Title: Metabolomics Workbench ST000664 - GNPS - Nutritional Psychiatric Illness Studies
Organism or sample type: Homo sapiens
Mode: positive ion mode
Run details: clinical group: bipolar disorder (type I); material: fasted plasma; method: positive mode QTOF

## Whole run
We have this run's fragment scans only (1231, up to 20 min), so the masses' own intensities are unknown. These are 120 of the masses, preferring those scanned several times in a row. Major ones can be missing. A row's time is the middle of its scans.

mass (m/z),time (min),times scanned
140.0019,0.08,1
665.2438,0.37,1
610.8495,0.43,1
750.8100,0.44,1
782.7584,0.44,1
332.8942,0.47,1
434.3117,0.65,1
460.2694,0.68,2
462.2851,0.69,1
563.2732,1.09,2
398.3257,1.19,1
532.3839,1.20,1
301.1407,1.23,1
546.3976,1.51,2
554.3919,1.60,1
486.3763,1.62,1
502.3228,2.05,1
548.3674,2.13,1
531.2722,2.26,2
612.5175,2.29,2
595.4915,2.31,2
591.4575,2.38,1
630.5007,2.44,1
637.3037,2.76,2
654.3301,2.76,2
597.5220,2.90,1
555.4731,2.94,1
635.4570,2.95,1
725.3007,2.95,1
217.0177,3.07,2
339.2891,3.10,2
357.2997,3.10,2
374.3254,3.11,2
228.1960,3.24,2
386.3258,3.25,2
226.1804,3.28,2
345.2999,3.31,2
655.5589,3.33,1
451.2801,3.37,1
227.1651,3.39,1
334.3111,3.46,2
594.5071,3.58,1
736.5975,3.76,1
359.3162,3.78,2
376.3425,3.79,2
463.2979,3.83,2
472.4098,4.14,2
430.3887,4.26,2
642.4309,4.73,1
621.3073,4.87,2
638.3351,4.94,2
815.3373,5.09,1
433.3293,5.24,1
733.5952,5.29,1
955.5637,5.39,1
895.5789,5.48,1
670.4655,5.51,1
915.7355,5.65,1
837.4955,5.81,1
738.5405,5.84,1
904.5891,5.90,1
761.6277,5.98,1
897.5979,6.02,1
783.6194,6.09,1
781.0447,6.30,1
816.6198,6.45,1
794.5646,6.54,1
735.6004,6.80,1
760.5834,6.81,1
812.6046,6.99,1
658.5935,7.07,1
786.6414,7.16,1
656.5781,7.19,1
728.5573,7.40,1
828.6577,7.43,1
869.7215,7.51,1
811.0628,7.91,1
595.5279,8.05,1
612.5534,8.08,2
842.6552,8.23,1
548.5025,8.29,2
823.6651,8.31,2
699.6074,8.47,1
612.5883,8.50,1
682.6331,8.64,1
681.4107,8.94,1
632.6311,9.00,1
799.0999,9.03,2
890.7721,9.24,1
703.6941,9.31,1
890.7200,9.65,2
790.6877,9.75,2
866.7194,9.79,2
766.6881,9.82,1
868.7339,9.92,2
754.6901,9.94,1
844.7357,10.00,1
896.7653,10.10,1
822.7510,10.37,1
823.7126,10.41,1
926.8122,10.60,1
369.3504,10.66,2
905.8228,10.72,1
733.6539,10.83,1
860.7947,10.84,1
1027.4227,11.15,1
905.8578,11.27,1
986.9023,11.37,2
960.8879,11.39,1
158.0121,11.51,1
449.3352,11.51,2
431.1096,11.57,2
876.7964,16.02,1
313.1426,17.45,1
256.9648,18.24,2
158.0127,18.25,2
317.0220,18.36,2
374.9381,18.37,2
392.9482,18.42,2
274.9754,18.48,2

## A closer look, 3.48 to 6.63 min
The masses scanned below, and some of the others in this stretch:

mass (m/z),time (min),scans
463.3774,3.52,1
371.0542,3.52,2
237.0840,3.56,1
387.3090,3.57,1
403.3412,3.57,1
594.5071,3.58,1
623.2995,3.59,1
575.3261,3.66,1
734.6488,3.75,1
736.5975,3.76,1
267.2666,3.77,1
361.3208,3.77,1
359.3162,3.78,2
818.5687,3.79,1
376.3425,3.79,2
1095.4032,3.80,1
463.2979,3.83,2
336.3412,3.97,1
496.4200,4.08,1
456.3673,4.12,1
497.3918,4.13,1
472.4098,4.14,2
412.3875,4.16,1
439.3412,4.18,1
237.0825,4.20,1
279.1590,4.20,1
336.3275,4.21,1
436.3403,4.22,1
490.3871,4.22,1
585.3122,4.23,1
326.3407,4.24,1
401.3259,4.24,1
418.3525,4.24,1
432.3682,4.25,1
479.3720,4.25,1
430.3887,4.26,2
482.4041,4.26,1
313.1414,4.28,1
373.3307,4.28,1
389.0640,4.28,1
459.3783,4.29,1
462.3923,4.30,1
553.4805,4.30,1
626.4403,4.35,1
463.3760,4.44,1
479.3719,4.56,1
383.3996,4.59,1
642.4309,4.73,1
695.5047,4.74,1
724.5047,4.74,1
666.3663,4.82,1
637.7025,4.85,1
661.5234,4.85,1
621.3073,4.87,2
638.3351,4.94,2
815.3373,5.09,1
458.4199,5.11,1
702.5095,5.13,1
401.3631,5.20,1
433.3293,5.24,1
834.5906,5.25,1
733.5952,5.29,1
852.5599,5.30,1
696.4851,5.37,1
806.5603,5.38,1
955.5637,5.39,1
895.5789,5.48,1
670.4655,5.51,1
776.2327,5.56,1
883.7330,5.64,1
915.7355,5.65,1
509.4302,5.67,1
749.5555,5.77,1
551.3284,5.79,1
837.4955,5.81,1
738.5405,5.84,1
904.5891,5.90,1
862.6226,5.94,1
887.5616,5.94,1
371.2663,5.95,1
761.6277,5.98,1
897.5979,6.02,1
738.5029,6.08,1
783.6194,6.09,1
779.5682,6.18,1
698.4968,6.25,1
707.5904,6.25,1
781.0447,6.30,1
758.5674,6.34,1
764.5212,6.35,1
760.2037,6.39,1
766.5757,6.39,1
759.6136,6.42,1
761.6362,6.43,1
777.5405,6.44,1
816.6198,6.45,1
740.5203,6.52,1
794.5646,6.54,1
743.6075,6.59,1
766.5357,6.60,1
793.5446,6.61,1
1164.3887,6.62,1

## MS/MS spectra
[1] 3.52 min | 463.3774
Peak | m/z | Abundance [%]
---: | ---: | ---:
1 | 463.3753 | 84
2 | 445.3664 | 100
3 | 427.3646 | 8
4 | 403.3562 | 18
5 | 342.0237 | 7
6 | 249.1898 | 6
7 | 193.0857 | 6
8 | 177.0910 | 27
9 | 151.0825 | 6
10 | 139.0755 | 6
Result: Tentative formulas, best first: C29H51O4+ 0.94. The first would be C29H50O4 as [M+H]+. If C29H51O4+: fragment formulas: 445.3664 C29H49O3+, 403.3562 C27H47O2+, 193.0857 C11H13O3+, 177.0910 C11H13O2+, 139.0755 C8H11O2+.

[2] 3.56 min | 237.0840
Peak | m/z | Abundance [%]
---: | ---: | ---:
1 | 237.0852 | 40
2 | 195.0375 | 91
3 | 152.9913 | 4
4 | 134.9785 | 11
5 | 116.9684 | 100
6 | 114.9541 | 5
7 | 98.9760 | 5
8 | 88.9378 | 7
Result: Likely inorganic or metal-containing ion. (p = 0.93)

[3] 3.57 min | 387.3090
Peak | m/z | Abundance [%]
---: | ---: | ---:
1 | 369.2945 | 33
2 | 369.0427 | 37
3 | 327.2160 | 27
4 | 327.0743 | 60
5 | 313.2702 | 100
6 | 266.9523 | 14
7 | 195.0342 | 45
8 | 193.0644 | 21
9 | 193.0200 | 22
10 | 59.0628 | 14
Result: Ion formula probably C22H43O5+. This scan alone may not settle the call. Some main peaks are unassigned, so the spectrum may be mixed.

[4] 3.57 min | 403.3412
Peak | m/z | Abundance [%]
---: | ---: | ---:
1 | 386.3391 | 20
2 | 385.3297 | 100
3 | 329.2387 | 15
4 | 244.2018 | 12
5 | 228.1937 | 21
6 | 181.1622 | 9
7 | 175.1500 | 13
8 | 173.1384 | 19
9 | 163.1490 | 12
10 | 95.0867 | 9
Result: Tentative formulas, best first: C23H47O5+ 0.82. The first would be C23H46O5 as [M+H]+. If C23H47O5+: fragment formulas: 385.3297 C23H45O4+, 175.1500 C13H19+, 163.1490 C12H19+, 95.0867 C7H11+.

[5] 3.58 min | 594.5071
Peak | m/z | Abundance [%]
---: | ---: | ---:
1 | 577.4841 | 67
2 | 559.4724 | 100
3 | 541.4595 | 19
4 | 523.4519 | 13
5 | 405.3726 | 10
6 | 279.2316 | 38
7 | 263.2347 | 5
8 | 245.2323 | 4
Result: Likely formula C36H64O5 ([M+NH4]+, ion C36H68NO5+). (p = 0.84).
Peak formulas, by exact mass: 279.2316 C18H31O2+ | 405.3726 C27H49O2+ loss of C9H19NO3 | 523.4519 C36H59O2+ | 541.4595 C36H61O3+ loss of 2 H2O + NH3 | 559.4724 C36H63O4+ loss of H2O + NH3 | 577.4841 C36H65O5+ loss of NH3

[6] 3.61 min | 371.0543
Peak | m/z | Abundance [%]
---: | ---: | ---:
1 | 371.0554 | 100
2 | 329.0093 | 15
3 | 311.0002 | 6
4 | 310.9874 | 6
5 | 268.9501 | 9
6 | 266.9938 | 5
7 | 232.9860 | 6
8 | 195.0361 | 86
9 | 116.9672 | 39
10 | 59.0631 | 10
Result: Likely metal adduct ion. (p = 0.78)

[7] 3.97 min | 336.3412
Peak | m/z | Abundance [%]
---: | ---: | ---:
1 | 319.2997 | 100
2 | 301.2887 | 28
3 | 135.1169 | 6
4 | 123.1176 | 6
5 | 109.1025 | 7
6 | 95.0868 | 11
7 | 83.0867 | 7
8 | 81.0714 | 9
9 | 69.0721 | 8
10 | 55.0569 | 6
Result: By mass alone: 123.1176 C9H15+, 109.1025 C8H13+, 95.0868 C7H11+, 83.0867 C6H11+, 81.0714 C6H9+.

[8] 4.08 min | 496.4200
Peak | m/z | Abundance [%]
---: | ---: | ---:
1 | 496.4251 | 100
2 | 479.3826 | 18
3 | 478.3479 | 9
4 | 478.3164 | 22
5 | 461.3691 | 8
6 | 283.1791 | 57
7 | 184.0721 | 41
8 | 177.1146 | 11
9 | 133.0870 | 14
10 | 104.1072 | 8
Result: By mass alone: 104.1072 C5H14NO+.

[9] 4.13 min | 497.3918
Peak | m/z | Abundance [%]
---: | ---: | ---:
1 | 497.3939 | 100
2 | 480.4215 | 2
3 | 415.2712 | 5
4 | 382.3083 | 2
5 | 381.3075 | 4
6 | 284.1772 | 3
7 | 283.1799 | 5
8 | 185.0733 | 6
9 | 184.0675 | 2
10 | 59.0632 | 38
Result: Ion formula C28H53N2O5+; adduct and structure open. Another ion of the same compound would help confirm this.

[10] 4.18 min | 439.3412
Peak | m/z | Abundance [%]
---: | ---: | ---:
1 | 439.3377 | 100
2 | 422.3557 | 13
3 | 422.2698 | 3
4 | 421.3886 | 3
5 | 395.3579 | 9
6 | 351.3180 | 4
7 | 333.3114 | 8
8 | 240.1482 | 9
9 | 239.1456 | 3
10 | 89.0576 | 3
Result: Not annotated.

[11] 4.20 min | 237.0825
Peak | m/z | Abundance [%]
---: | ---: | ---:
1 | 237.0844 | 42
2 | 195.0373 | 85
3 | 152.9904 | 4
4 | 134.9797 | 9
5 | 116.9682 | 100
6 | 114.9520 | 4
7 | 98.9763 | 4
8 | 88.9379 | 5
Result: Likely inorganic or metal-containing ion. (p = 0.93)

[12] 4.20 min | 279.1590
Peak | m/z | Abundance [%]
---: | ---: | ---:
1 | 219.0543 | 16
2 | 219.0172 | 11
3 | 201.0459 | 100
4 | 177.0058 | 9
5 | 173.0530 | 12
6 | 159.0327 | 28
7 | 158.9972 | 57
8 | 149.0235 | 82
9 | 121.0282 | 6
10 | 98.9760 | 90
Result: Likely calcium adduct ion: CaC10H27N2O4+. (p = 0.73)

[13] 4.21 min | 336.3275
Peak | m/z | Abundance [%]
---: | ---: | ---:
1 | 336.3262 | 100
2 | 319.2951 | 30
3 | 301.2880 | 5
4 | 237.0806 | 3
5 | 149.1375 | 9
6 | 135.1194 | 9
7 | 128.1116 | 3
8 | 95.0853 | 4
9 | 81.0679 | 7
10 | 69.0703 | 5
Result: Ion formula probably C22H42NO+.

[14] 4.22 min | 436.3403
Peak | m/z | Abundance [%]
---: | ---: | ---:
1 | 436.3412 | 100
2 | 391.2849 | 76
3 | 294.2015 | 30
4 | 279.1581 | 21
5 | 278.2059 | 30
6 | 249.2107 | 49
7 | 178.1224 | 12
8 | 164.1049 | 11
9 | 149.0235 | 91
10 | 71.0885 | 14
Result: Ion formula C26H46NO4+; adduct and structure open. This scan alone may not settle the call. (p = 0.98).
Peak formulas, by exact mass: 149.0235 C8H5O3+ | 178.1224 C11H16NO+ | 279.1581 C16H23O4+ loss of C10H23N | 391.2849 C24H39O4+ loss of C2H7N | 436.3412 C26H46NO4+ (precursor)

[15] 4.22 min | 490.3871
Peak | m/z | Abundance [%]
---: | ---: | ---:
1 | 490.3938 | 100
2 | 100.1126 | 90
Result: Ion formula C30H52NO4+; adduct and structure open. (p = 0.99).
Peak formulas, by exact mass: 100.1126 C6H14N+ | 490.3938 C30H52NO4+ (precursor)

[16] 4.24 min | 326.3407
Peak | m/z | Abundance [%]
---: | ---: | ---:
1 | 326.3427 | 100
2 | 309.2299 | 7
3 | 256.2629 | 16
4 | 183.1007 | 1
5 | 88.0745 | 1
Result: Likely amylamine-C16:0, CCCCCCCCCCCCCCCC(=O)NCCCCC or a close isomer (C21H43NO, [M+H]+). (p = 0.78).
Structure candidates for C21H43NO [M+H]+, most likely first: amylamine-C16:0, CCCCCCCCCCCCCCCC(=O)NCCCCC, p=0.35 | none of these, p=0.65
Peak formulas, by exact mass: 256.2629 C16H34NO+ loss of C5H10 | 326.3427 C21H44NO+ (precursor)

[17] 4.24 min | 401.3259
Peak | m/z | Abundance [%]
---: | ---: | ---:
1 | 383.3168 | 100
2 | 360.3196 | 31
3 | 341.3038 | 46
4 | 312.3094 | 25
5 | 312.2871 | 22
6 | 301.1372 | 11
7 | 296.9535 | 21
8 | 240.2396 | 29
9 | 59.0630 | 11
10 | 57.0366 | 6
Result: Ion formula C23H45O5+; adduct and structure open. This scan alone may not settle the call.

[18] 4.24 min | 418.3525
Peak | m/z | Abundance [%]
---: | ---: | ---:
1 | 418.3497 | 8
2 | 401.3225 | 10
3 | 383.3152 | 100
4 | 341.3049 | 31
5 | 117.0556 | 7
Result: Likely formula C23H44O5 ([M+NH4]+, ion C23H48NO5+). (p = 0.99).
Peak formulas, by exact mass: 117.0556 C5H9O3+ | 341.3049 C21H41O3+ loss of C2H7NO2 | 383.3152 C23H43O4+ loss of H2O + NH3 | 418.3497 C23H48NO5+ (precursor)

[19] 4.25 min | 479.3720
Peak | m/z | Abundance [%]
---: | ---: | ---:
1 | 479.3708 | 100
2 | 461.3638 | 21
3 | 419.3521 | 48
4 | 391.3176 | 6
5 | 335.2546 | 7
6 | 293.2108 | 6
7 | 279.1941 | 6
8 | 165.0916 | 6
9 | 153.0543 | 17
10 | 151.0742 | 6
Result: Likely formula C29H50O5 ([M+H]+, ion C29H51O5+). (p = 0.83).
Peak formulas, by exact mass: 153.0543 C8H9O3+ | 165.0916 C10H13O2+ | 293.2108 C18H29O3+ loss of C11H22O2 | 419.3521 C27H47O3+ loss of C2H4O2 | 461.3638 C29H49O4+ loss of H2O | 479.3708 C29H51O5+ (precursor)

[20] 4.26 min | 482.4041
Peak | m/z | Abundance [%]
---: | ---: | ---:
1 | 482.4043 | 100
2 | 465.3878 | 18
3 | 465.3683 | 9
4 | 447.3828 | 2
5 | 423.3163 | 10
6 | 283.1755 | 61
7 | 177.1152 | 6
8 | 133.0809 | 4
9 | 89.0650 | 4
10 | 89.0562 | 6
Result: Likely formula C25H52O7 ([M+NH4]+, ion C25H56NO7+). (p = 0.87). Likely class: Organooxygen compounds. This scan alone may not settle the call.
Structure candidates for C25H52O7 [M+NH4]+, most likely first: CCCCCCCCCCCCCOCCOCCOCCOCCOCCOCCO, p=0.20 | CCCCCCCCCCCC(C)OCCOCCOCCOCCOCCOCCO (in silico), p=0.09 | none of these, p=0.71
Peak formulas, by exact mass: 283.1755 C12H27O7+ loss of C13H29N | 482.4043 C25H56NO7+ (precursor)

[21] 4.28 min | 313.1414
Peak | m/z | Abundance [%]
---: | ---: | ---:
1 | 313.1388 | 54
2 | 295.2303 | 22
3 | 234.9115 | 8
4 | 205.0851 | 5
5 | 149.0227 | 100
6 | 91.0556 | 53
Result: Tentative formulas, best first: C19H21O4+ 0.72. The first would be C19H20O4 as [M+H]+. If C19H21O4+: peaks explained: 205.0851 C12H13O3+, 149.0227 C8H5O3+, 91.0556 C7H7+.

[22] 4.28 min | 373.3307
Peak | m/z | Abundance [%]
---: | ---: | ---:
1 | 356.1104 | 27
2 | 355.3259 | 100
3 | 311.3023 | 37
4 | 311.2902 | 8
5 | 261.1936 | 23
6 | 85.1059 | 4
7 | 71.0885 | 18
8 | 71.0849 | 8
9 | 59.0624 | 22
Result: Ion formula probably C22H45O4+.

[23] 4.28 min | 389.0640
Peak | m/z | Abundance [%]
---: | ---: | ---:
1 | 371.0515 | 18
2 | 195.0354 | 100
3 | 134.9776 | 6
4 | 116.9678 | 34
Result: Possibly a dimer of the ion at 195.0354.

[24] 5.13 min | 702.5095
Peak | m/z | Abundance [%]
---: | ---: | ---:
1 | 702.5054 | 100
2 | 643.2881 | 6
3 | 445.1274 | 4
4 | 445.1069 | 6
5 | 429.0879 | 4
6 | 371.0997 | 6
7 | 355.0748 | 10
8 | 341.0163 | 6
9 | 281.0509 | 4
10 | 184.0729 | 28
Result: Ion formula probably C38H73NO8P+. This scan alone may not settle the call.

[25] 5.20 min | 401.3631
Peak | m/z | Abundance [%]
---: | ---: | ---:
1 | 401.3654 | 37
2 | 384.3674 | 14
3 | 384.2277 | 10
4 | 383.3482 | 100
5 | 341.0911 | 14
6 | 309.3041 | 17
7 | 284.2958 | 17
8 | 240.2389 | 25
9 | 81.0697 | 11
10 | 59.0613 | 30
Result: Ion formula probably C24H49O4+. This scan alone may not settle the call.

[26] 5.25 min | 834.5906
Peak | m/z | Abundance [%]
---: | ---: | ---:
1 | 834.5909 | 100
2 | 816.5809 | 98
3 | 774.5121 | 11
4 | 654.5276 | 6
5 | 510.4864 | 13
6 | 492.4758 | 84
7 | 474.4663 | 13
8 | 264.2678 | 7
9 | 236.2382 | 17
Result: C44H83NO13, [M+H]+: Hex2Cer 32:1;O2 or an isomer (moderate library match).
Peak formulas, by exact mass: 236.2382 C16H30N+ | 264.2678 C18H34N+ | 474.4663 C32H60NO+ | 816.5809 C44H82NO12+ loss of H2O | 834.5909 C44H84NO13+ (precursor)

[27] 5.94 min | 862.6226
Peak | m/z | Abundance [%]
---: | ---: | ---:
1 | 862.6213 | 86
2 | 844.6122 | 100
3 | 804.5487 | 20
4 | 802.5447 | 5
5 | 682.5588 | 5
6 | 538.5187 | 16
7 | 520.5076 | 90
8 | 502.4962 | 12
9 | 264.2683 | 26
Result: A weak lead: Hex2Cer 34:1;O2, C46H87NO13, [M+H]+. (p = 0.67).
Peak formulas, by exact mass: 264.2683 C18H34N+ | 502.4962 C34H64NO+ | 520.5076 C34H66NO2+ | 538.5187 C34H68NO3+ | 682.5588 C40H76NO7+ loss of C6H12O6 | 804.5487 C42H78NO13+ loss of C4H10 | 844.6122 C46H86NO12+ loss of H2O | 862.6213 C46H88NO13+ (precursor)

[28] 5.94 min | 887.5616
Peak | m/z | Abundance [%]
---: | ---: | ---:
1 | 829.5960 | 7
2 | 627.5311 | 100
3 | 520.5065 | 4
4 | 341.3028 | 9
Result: A weak lead: PI 38:4, C47H83O13P, [M+H]+. (p = 0.63)

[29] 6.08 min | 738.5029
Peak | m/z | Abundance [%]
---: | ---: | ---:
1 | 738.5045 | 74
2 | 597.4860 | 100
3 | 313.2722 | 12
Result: Lipid: PE 36:5 (C41H72NO8P, [M+H]+).

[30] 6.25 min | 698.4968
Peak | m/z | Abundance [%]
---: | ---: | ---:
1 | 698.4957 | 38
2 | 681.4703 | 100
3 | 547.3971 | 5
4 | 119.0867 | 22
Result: Ion formula probably C42H68NO7+. (p = 0.58).
Structure candidates for C42H64O7 [M+NH4]+, most likely first: CCCCCCCCCCCCCCCCCC(=O)OCC(O)C1OC(c2ccc(C)c(C)c2)OC2COC(c3ccc(C)c(C)c3)OC21, p=0.14 | none of these, p=0.86
Peak formulas, by exact mass: 119.0867 C9H11+ | 547.3971 C33H55O6+ loss of C9H13NO | 681.4703 C42H65O7+ loss of NH3 | 698.4957 C42H68NO7+ (precursor)

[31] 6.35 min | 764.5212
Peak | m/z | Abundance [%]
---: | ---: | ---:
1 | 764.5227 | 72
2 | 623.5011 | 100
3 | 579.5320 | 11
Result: Ion formula C43H75NO8P+; adduct and structure open.

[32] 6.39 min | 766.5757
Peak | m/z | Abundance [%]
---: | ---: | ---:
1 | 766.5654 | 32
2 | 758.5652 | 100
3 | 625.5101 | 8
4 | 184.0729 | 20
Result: Ion formula C44H81NO7P+; adduct and structure open. Some main peaks are unassigned, so the spectrum may be mixed.

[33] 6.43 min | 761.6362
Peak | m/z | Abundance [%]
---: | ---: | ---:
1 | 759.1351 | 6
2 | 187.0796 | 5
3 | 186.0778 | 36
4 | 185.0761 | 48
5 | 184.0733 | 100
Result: Likely the lipid SM 38:1;O2 (C43H87N2O6P, [M+H]+). What was isolated is the M+2 isotope of that ion. (p = 0.77)

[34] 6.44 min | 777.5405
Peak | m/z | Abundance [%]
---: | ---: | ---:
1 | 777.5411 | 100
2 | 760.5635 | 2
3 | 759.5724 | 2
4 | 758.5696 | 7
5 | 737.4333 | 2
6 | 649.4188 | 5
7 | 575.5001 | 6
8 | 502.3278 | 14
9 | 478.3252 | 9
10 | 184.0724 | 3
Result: Ion formula probably C40H78N2O10P+. This scan alone may not settle the call.

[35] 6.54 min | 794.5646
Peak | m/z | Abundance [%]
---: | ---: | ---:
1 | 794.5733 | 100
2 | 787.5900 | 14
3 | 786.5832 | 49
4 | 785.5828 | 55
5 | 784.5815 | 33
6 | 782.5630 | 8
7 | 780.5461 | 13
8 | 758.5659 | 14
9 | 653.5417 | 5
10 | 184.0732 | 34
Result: Ion formula C45H81NO8P+; adduct and structure open.

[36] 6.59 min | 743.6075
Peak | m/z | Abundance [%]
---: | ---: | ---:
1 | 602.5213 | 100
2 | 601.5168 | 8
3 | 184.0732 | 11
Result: Likely the lipid SM 37:2;O2 (C42H83N2O6P, [M+H]+). This scan alone may not settle the call. (p = 0.78).
Peak formulas, by exact mass: 184.0732 C5H15NO4P+

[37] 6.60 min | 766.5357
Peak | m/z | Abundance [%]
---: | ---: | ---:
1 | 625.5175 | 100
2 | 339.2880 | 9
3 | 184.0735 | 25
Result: Ion formula C43H77NO8P+; adduct and structure open.

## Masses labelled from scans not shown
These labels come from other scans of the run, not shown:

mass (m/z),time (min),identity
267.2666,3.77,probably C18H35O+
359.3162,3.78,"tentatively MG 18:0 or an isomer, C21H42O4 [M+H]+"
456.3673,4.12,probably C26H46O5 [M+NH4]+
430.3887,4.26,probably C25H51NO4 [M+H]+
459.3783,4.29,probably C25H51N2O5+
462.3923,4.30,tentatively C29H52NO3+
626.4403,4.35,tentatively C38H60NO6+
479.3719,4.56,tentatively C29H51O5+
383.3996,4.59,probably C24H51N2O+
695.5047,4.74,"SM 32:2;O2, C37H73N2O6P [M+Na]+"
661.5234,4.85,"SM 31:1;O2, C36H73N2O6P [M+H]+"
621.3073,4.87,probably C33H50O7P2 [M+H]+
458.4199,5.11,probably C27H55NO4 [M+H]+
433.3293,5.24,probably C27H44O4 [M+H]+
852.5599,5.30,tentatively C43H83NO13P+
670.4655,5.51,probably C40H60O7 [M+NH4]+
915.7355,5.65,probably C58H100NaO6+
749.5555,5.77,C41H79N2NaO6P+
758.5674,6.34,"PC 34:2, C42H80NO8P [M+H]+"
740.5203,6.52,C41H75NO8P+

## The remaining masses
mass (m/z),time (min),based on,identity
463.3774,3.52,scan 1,unlabelled
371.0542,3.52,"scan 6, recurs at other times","probably a metal adduct ion (perhaps background, or a peak's tail)"
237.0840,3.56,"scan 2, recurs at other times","probably an inorganic or metal-containing ion (perhaps background, or a peak's tail)"
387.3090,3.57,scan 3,tentatively C22H43O5+ (the spectrum may be mixed)
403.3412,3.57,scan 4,unlabelled
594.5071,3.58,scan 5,probably C36H64O5 [M+NH4]+
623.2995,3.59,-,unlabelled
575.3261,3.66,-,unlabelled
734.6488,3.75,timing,probably [2M+NH4]+ of the molecule that gives 359.3162 (tentatively MG 18:0 or an isomer)
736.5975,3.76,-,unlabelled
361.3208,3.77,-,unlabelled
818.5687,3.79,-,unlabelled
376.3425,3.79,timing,probably [M+NH4]+ of the molecule that gives 359.3162 (tentatively MG 18:0 or an isomer)
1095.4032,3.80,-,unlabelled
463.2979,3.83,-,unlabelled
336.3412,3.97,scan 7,unlabelled
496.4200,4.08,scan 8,unlabelled
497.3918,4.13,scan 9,probably C28H53N2O5+
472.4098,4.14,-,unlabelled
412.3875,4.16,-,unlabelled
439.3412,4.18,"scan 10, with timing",probably [M+H]+ of the molecule that gives 456.3673 (C26H46O5)
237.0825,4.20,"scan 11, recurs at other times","probably an inorganic or metal-containing ion (perhaps background, or a peak's tail)"
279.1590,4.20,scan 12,probably a calcium adduct ion
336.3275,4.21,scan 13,tentatively C22H42NO+
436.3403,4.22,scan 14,probably C26H46NO4+
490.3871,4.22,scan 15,C30H52NO4+
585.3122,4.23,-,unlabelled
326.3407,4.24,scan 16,"likely amylamine-C16:0 or an isomer, C21H43NO [M+H]+, usually a lab contaminant"
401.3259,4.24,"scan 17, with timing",probably [M+H]+ of the molecule that gives 418.3525 (C23H44O5)
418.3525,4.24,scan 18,probably C23H44O5 [M+NH4]+
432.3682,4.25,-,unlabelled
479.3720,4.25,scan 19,probably C29H50O5 [M+H]+
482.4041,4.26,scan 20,probably C25H52O7 [M+NH4]+
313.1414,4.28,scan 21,unlabelled
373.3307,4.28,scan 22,tentatively C22H45O4+
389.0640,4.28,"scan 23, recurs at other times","unlabelled (perhaps background, or a peak's tail)"
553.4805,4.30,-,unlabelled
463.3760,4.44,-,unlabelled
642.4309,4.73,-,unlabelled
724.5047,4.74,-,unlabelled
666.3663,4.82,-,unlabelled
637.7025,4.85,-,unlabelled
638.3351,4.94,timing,probably [M+NH4]+ of the molecule that gives 621.3073 (C33H50O7P2)
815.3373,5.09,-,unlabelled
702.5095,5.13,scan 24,tentatively C38H73NO8P+
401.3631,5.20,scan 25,tentatively C24H49O4+
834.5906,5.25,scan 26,"tentatively Hex2Cer 32:1;O2 or an isomer, C44H83NO13 [M+H]+"
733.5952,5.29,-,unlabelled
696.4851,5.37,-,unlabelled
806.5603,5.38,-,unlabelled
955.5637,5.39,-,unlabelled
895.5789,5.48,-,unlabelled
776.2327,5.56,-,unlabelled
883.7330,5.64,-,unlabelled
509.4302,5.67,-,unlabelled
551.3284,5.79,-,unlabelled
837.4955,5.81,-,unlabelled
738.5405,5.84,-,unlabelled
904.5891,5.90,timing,probably [M+NH4]+ of the molecule that gives 887.5616 (tentatively PI 38:4)
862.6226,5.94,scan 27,"tentatively Hex2Cer 34:1;O2, C46H87NO13 [M+H]+"
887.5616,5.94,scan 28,"tentatively PI 38:4, C47H83O13P [M+H]+"
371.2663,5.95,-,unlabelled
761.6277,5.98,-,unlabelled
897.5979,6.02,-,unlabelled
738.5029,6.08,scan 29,"PE 36:5, C41H72NO8P [M+H]+"
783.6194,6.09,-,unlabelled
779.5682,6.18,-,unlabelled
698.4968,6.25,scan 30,tentatively C42H68NO7+
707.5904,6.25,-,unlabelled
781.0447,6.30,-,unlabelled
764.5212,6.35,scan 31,probably C43H75NO8P+
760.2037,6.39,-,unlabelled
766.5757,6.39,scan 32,probably C44H81NO7P+ (the spectrum may be mixed)
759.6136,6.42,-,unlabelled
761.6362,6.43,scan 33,perhaps an isotope peak of C43H88N2O6P+
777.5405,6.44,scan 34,tentatively C40H78N2O10P+
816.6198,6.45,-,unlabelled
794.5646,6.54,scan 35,probably C45H81NO8P+
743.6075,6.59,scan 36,"likely SM 37:2;O2, C42H83N2O6P [M+H]+"
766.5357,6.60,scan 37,probably C43H77NO8P+
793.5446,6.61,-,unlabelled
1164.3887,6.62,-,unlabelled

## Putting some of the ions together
- At 3.78 min, 3 masses probably come from one molecule, tentatively MG 18:0 or an isomer (C21H42O4): 359.3162 [M+H]+, 376.3425 [M+NH4]+ and 734.6488 [2M+NH4]+.
- At 4.12 min, 2 masses probably come from one molecule, C26H46O5: 456.3673 [M+NH4]+ and 439.3412 [M+H]+.
- At 4.24 min, 2 masses probably come from one molecule, C23H44O5: 418.3525 [M+NH4]+ and 401.3259 [M+H]+.
- At 4.87 min, 2 masses probably come from one molecule, C33H50O7P2: 621.3073 [M+H]+ and 638.3351 [M+NH4]+.
- At 5.94 min, 2 masses probably come from one molecule, tentatively PI 38:4 (C47H83O13P): 887.5616 [M+H]+ and 904.5891 [M+NH4]+.